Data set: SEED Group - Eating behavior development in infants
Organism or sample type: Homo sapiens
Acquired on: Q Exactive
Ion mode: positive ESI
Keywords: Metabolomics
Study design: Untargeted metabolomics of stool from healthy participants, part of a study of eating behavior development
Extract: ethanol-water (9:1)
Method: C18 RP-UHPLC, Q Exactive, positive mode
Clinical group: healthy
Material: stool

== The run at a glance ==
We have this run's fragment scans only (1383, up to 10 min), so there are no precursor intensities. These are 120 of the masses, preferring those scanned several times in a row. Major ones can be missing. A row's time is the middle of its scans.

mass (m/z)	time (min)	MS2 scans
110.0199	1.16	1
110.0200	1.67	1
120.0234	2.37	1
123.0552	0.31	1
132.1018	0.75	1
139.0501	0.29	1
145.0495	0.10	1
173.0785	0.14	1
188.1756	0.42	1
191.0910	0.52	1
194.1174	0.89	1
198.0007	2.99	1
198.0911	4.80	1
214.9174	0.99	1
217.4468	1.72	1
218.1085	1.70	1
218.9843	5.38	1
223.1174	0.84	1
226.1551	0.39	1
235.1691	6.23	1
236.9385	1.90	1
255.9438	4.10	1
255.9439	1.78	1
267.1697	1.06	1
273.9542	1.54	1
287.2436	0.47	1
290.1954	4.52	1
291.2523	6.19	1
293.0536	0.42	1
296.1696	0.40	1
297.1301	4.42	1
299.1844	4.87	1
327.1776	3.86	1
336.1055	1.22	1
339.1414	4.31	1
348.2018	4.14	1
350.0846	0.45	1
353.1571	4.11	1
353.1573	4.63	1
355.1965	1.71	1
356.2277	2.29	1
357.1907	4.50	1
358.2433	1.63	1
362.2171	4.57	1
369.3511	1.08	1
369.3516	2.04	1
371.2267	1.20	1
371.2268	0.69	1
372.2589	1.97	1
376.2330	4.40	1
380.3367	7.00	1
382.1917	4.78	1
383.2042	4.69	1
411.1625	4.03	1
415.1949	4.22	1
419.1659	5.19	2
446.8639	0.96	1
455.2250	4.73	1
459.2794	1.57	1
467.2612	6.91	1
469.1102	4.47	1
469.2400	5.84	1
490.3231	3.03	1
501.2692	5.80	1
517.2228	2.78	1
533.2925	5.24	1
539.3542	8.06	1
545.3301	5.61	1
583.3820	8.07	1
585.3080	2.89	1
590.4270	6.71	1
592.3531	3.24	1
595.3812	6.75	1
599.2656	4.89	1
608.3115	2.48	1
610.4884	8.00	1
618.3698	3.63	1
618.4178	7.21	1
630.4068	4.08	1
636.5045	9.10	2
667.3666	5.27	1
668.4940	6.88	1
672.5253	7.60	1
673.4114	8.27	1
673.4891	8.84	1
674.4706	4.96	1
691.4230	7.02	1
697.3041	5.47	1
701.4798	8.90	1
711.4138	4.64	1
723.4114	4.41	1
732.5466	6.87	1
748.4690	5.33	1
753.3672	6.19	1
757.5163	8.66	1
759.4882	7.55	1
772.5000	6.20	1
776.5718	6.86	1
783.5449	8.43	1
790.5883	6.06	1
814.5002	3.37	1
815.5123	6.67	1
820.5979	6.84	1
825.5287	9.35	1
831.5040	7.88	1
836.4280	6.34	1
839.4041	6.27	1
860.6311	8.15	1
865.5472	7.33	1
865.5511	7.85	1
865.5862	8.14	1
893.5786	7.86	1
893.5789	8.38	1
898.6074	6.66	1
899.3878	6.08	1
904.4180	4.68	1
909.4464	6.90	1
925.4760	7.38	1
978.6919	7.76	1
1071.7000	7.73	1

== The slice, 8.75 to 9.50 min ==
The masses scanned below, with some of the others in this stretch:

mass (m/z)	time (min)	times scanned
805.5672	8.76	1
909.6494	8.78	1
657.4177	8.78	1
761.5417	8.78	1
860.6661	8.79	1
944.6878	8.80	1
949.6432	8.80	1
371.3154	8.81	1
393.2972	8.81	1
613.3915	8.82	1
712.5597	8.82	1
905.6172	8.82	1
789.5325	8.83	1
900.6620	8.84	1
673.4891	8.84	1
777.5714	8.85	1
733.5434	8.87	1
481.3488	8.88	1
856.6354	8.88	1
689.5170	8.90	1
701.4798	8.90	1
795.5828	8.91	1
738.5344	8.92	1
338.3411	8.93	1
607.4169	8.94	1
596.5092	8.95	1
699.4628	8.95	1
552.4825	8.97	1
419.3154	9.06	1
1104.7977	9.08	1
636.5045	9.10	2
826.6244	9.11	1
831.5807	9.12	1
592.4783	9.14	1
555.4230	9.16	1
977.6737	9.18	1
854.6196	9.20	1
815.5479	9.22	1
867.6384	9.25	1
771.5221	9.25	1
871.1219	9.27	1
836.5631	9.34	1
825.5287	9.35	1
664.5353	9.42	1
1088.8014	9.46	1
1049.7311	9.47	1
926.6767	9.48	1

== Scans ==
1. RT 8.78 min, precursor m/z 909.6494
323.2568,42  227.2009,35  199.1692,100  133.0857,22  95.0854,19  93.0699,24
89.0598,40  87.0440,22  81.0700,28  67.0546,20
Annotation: Likely formula C46H94O15 ([M+Na]+, ion C46H94NaO15+). This ion alone may not settle the call.
Fragment ions: 67.0546 C5H7+; 81.0700 C6H9+; 87.0440 C4H7O2+; 89.0598 C4H9O2+; 93.0699 C7H9+; 95.0854 C7H11+; 199.1692 C12H23O2+; 227.2009 C14H27O2+

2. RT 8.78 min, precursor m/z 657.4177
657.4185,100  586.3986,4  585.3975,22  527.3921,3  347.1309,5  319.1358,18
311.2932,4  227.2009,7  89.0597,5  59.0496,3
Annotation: Low-mass fragments fit 89.0597 C4H9O2+, 59.0496 C3H7O+.

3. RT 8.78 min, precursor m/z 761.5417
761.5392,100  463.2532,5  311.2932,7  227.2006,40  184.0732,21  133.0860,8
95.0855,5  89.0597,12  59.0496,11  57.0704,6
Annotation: Low-mass fragments fit 95.0855 C7H11+, 89.0597 C4H9O2+, 59.0496 C3H7O+, 57.0704 C4H9+.

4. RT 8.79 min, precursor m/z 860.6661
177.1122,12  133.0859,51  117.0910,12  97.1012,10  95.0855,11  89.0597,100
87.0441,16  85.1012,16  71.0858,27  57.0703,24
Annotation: Best ion formula, uncertain: C44H94NO14+.
Candidates for C44H90O14 [M+NH4]+, with the chance of each: CCCCCCCCCCCCCCCCCCOCCOCCOCCOCCOCCOCCOCCOCCOCCOCCOCCOCCOCCO 29%; other 71%
Fragment ions: 57.0703 C4H9+; 71.0858 C5H11+; 85.1012 C6H13+; 87.0441 C4H7O2+; 89.0597 C4H9O2+; 95.0855 C7H11+; 97.1012 C7H13+; 117.0910 C6H13O2+; 177.1122 C8H17O4+

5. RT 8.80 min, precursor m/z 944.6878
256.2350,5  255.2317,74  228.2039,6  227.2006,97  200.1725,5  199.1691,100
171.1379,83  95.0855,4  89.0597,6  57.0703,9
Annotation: Likely formula C48H94O16 ([M+NH4]+, ion C48H98NO16+). Likely class: Glycerolipids.
Candidates for C48H94O16 [M+NH4]+, with the chance of each: CCCCCCCCCCCCCC(=O)OCCOCCOCCOCCOCCOCCOCCOCCOCCOCCOCCOCCOCCOC(=O)CCCCCCC (in silico) 11%; CCCCCCCCCCCC(=O)OCCOCCOCCOCCOCCOCCOCCOCCOCCOCCOCCOCCOCCOC(=O)CCCCCCCCC (in silico) 10%; other 79%
Fragment ions: 57.0703 C4H9+; 89.0597 C4H9O2+; 95.0855 C7H11+; 171.1379 C10H19O2+; 199.1691 C12H23O2+; 227.2006 C14H27O2+; 255.2317 C16H31O2+

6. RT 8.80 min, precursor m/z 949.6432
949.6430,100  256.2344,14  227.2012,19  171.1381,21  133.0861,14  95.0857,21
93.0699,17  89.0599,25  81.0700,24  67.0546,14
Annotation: Elutes with scan 5, and the two masses fit one molecule, C48H94O16, as [M+NH4]+ there and [M+Na]+ here. The ion is then C48H94NaO16+.
Fragment ions: 67.0546 C5H7+; 81.0700 C6H9+; 89.0599 C4H9O2+; 93.0699 C7H9+; 95.0857 C7H11+; 171.1381 C10H19O2+; 227.2012 C14H27O2+; 949.6430 C48H94NaO16+ (precursor)

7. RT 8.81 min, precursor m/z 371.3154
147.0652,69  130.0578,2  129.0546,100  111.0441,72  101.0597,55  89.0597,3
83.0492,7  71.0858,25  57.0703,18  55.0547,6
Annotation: Di(2-ethylhexyl) adipate, C22H42O4, [M+H]+, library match (level 2). SMILES CCCCC(CC)COC(=O)CCCCC(=O)OCC(CC)CCCC No standard was run, so an isomer is possible.
Fragment ions: 55.0547 C4H7+; 57.0703 C4H9+ from *CCCC; 71.0858 C5H11+; 83.0492 C5H7O+; 101.0597 C5H9O2+; 111.0441 C6H7O2+; 129.0546 C6H9O3+; 147.0652 C6H11O4+

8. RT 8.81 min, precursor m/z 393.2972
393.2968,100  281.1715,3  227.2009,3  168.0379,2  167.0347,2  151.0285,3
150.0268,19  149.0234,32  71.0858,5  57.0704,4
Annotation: Appears at about the same time as scan 7, and together they fit one molecule, C22H42O4, as [M+H]+ there and [M+Na]+ here. So this ion is probably C22H42NaO4+.

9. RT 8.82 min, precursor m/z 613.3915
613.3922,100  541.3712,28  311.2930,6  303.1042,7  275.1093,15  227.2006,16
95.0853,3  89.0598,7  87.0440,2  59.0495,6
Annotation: Likely formula C31H58O10 ([M+Na]+, ion C31H58NaO10+).
Fragment ions: 59.0495 C3H7O+; 87.0440 C4H7O2+; 89.0598 C4H9O2+; 95.0853 C7H11+; 227.2006 C14H27O2+; 275.1093 C10H20NaO7+; 303.1042 C11H20NaO8+; 541.3712 C28H54NaO8+ loss of C3H4O2; 613.3922 C31H58NaO10+ (precursor)

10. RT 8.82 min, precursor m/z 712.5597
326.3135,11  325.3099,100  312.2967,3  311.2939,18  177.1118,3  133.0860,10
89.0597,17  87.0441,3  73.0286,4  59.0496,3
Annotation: Best ion formula, uncertain: C37H78NO11+.
Candidates for C37H74O11 [M+NH4]+, with the chance of each: CCCCCCCCCCCCCCCCCCC(=O)OCCOCCOCCOCCOCCOCCOCCOCCOCCO 44%; other 56%
Fragment ions: 73.0286 C3H5O2+; 311.2939 C20H39O2+; 325.3099 C21H41O2+

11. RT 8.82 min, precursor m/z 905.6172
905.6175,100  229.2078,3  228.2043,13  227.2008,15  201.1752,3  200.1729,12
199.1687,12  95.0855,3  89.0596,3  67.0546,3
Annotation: Tentatively CCCCCCCCCCCC(=O)OCCOCCOCCOCCOCCOCCOCCOCCOCCOCCOCCOCCOC(=O)CCCCCCCCC or a related isomer (C46H90O15, [M+Na]+).

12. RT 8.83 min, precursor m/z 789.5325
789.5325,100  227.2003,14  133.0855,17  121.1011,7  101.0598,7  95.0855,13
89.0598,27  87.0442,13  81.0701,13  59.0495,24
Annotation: Low-mass fragments fit 121.1011 C9H13+, 101.0598 C5H9O2+, 95.0855 C7H11+, 89.0598 C4H9O2+, 87.0442 C4H7O2+, 81.0701 C6H9+, 59.0495 C3H7O+.

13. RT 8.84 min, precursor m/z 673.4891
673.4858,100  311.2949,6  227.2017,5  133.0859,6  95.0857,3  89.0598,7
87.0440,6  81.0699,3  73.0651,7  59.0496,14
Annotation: Tentative formulas, best first: C37H69O10+, score 0.50. Low-mass fragments fit 95.0857 C7H11+, 89.0598 C4H9O2+, 87.0440 C4H7O2+, 81.0699 C6H9+, 73.0651 C4H9O+, 59.0496 C3H7O+.

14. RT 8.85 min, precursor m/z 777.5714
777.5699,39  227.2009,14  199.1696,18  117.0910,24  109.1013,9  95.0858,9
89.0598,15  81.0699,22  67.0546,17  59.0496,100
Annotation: Best ion formula, uncertain: C40H82NaO12+. This ion alone may not settle the call.
Fragment ions: 59.0496 C3H7O+; 67.0546 C5H7+; 81.0699 C6H9+; 89.0598 C4H9O2+; 95.0858 C7H11+; 109.1013 C8H13+; 117.0910 C6H13O2+; 199.1696 C12H23O2+; 227.2009 C14H27O2+; 777.5699 C40H82NaO12+ (precursor)

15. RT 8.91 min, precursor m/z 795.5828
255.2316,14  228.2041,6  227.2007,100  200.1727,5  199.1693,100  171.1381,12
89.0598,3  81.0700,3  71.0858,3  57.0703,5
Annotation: Tentatively CCCCCCCCCCCC(=O)OCCOCCOCCOCCOCCOCCOCCOCCOCCOCCOC(=O)CCCCCCCCC or a related isomer (C42H82O13, [M+H]+).
Fragment ions: 57.0703 C4H9+; 171.1381 C10H19O2+; 199.1693 C12H23O2+; 227.2007 C14H27O2+; 255.2316 C16H31O2+

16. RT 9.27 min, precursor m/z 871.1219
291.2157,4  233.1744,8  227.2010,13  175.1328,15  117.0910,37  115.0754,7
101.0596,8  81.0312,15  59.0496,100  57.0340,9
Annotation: Low-mass fragments fit 117.0910 C6H13O2+, 115.0754 C6H11O2+, 101.0596 C5H9O2+, 59.0496 C3H7O+, 57.0340 C3H5O+.

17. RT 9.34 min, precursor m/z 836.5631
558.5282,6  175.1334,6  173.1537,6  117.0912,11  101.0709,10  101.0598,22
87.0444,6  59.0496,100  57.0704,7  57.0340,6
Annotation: Low-mass fragments fit 173.1537 C10H21O2+, 117.0912 C6H13O2+, 101.0709 C4H9N2O+, 101.0598 C5H9O2+, 87.0444 C4H7O2+, 59.0496 C3H7O+, 57.0340 C3H5O+.

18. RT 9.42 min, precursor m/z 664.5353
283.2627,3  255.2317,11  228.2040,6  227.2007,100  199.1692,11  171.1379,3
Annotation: Likely formula C36H70O9 ([M+NH4]+, ion C36H74NO9+).
Fragment ions: 199.1692 C12H23O2+; 227.2007 C14H27O2+; 255.2317 C16H31O2+

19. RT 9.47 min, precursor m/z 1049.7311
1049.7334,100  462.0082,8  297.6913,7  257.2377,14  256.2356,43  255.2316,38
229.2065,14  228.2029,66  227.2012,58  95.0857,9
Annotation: Low-mass fragments fit 95.0857 C7H11+.

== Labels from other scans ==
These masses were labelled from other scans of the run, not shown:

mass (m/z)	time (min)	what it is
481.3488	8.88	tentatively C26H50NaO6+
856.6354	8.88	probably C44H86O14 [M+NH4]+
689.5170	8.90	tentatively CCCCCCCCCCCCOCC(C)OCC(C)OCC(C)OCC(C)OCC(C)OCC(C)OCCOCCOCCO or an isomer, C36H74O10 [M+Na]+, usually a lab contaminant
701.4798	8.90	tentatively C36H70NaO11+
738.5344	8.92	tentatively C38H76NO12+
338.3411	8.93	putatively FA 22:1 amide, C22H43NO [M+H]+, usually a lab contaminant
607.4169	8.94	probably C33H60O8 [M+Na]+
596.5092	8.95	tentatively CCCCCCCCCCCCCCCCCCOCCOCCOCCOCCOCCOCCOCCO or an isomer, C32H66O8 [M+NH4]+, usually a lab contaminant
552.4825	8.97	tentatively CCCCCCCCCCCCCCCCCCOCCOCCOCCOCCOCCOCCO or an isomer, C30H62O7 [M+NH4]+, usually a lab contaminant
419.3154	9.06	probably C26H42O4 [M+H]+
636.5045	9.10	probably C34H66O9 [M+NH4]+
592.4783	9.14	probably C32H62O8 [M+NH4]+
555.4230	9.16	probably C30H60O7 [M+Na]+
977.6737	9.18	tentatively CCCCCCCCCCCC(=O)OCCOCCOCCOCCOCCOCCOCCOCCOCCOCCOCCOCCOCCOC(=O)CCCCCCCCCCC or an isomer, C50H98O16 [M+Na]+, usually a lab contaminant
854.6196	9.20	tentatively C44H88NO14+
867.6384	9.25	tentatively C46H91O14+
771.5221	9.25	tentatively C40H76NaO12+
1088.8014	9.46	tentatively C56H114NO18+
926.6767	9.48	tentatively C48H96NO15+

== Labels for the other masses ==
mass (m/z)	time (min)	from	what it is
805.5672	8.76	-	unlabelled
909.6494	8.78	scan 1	probably C46H94O15 [M+Na]+
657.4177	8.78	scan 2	unlabelled
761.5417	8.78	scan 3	unlabelled
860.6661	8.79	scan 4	tentatively C44H94NO14+
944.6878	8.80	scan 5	probably C48H94O16 [M+NH4]+
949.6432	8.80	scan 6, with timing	probably [M+Na]+ of the molecule that gives 944.6878 (C48H94O16)
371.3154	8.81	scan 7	putatively Di(2-ethylhexyl) adipate, C22H42O4 [M+H]+, usually a lab contaminant
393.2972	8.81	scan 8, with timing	probably [M+Na]+ of the molecule that gives 371.3154 (putatively Di(2-ethylhexyl) adipate), usually a lab contaminant
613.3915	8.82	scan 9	probably C31H58O10 [M+Na]+
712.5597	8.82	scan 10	tentatively C37H78NO11+
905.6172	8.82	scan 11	tentatively CCCCCCCCCCCC(=O)OCCOCCOCCOCCOCCOCCOCCOCCOCCOCCOCCOCCOC(=O)CCCCCCCCC or an isomer, C46H90O15 [M+Na]+, usually a lab contaminant
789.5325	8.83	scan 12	unlabelled
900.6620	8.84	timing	probably [M+NH4]+ of the molecule that gives 905.6172 (C46H90O15), usually a lab contaminant
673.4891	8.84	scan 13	unlabelled
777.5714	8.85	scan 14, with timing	tentatively C40H82NaO12+, though it may just be [M+H-H2O]+ of the molecule that gives 795.5828 (C42H82O13), usually a lab contaminant
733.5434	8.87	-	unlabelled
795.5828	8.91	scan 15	tentatively CCCCCCCCCCCC(=O)OCCOCCOCCOCCOCCOCCOCCOCCOCCOCCOC(=O)CCCCCCCCC or an isomer, C42H82O13 [M+H]+, usually a lab contaminant
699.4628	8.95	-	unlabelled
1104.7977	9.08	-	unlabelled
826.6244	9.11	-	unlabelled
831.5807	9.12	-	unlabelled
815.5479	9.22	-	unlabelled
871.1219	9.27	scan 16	unlabelled
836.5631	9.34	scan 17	unlabelled
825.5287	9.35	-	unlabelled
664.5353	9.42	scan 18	probably C36H70O9 [M+NH4]+
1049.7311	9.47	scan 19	unlabelled

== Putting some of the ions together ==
- At 8.80 min, 2 masses probably come from one molecule, C48H94O16: 944.6878 [M+NH4]+ and 949.6432 [M+Na]+.
- At 8.81 min, 2 masses probably come from one molecule, putatively Di(2-ethylhexyl) adipate (C22H42O4), usually a lab contaminant: 371.3154 [M+H]+ and 393.2972 [M+Na]+.
- At 8.82 min, 2 masses probably come from one molecule, tentatively CCCCCCCCCCCC(=O)OCCOCCOCCOCCOCCOCCOCCOCCOCCOCCOCCOCCOC(=O)CCCCCCCCC or an isomer (C46H90O15), usually a lab contaminant: 905.6172 [M+Na]+ and 900.6620 [M+NH4]+.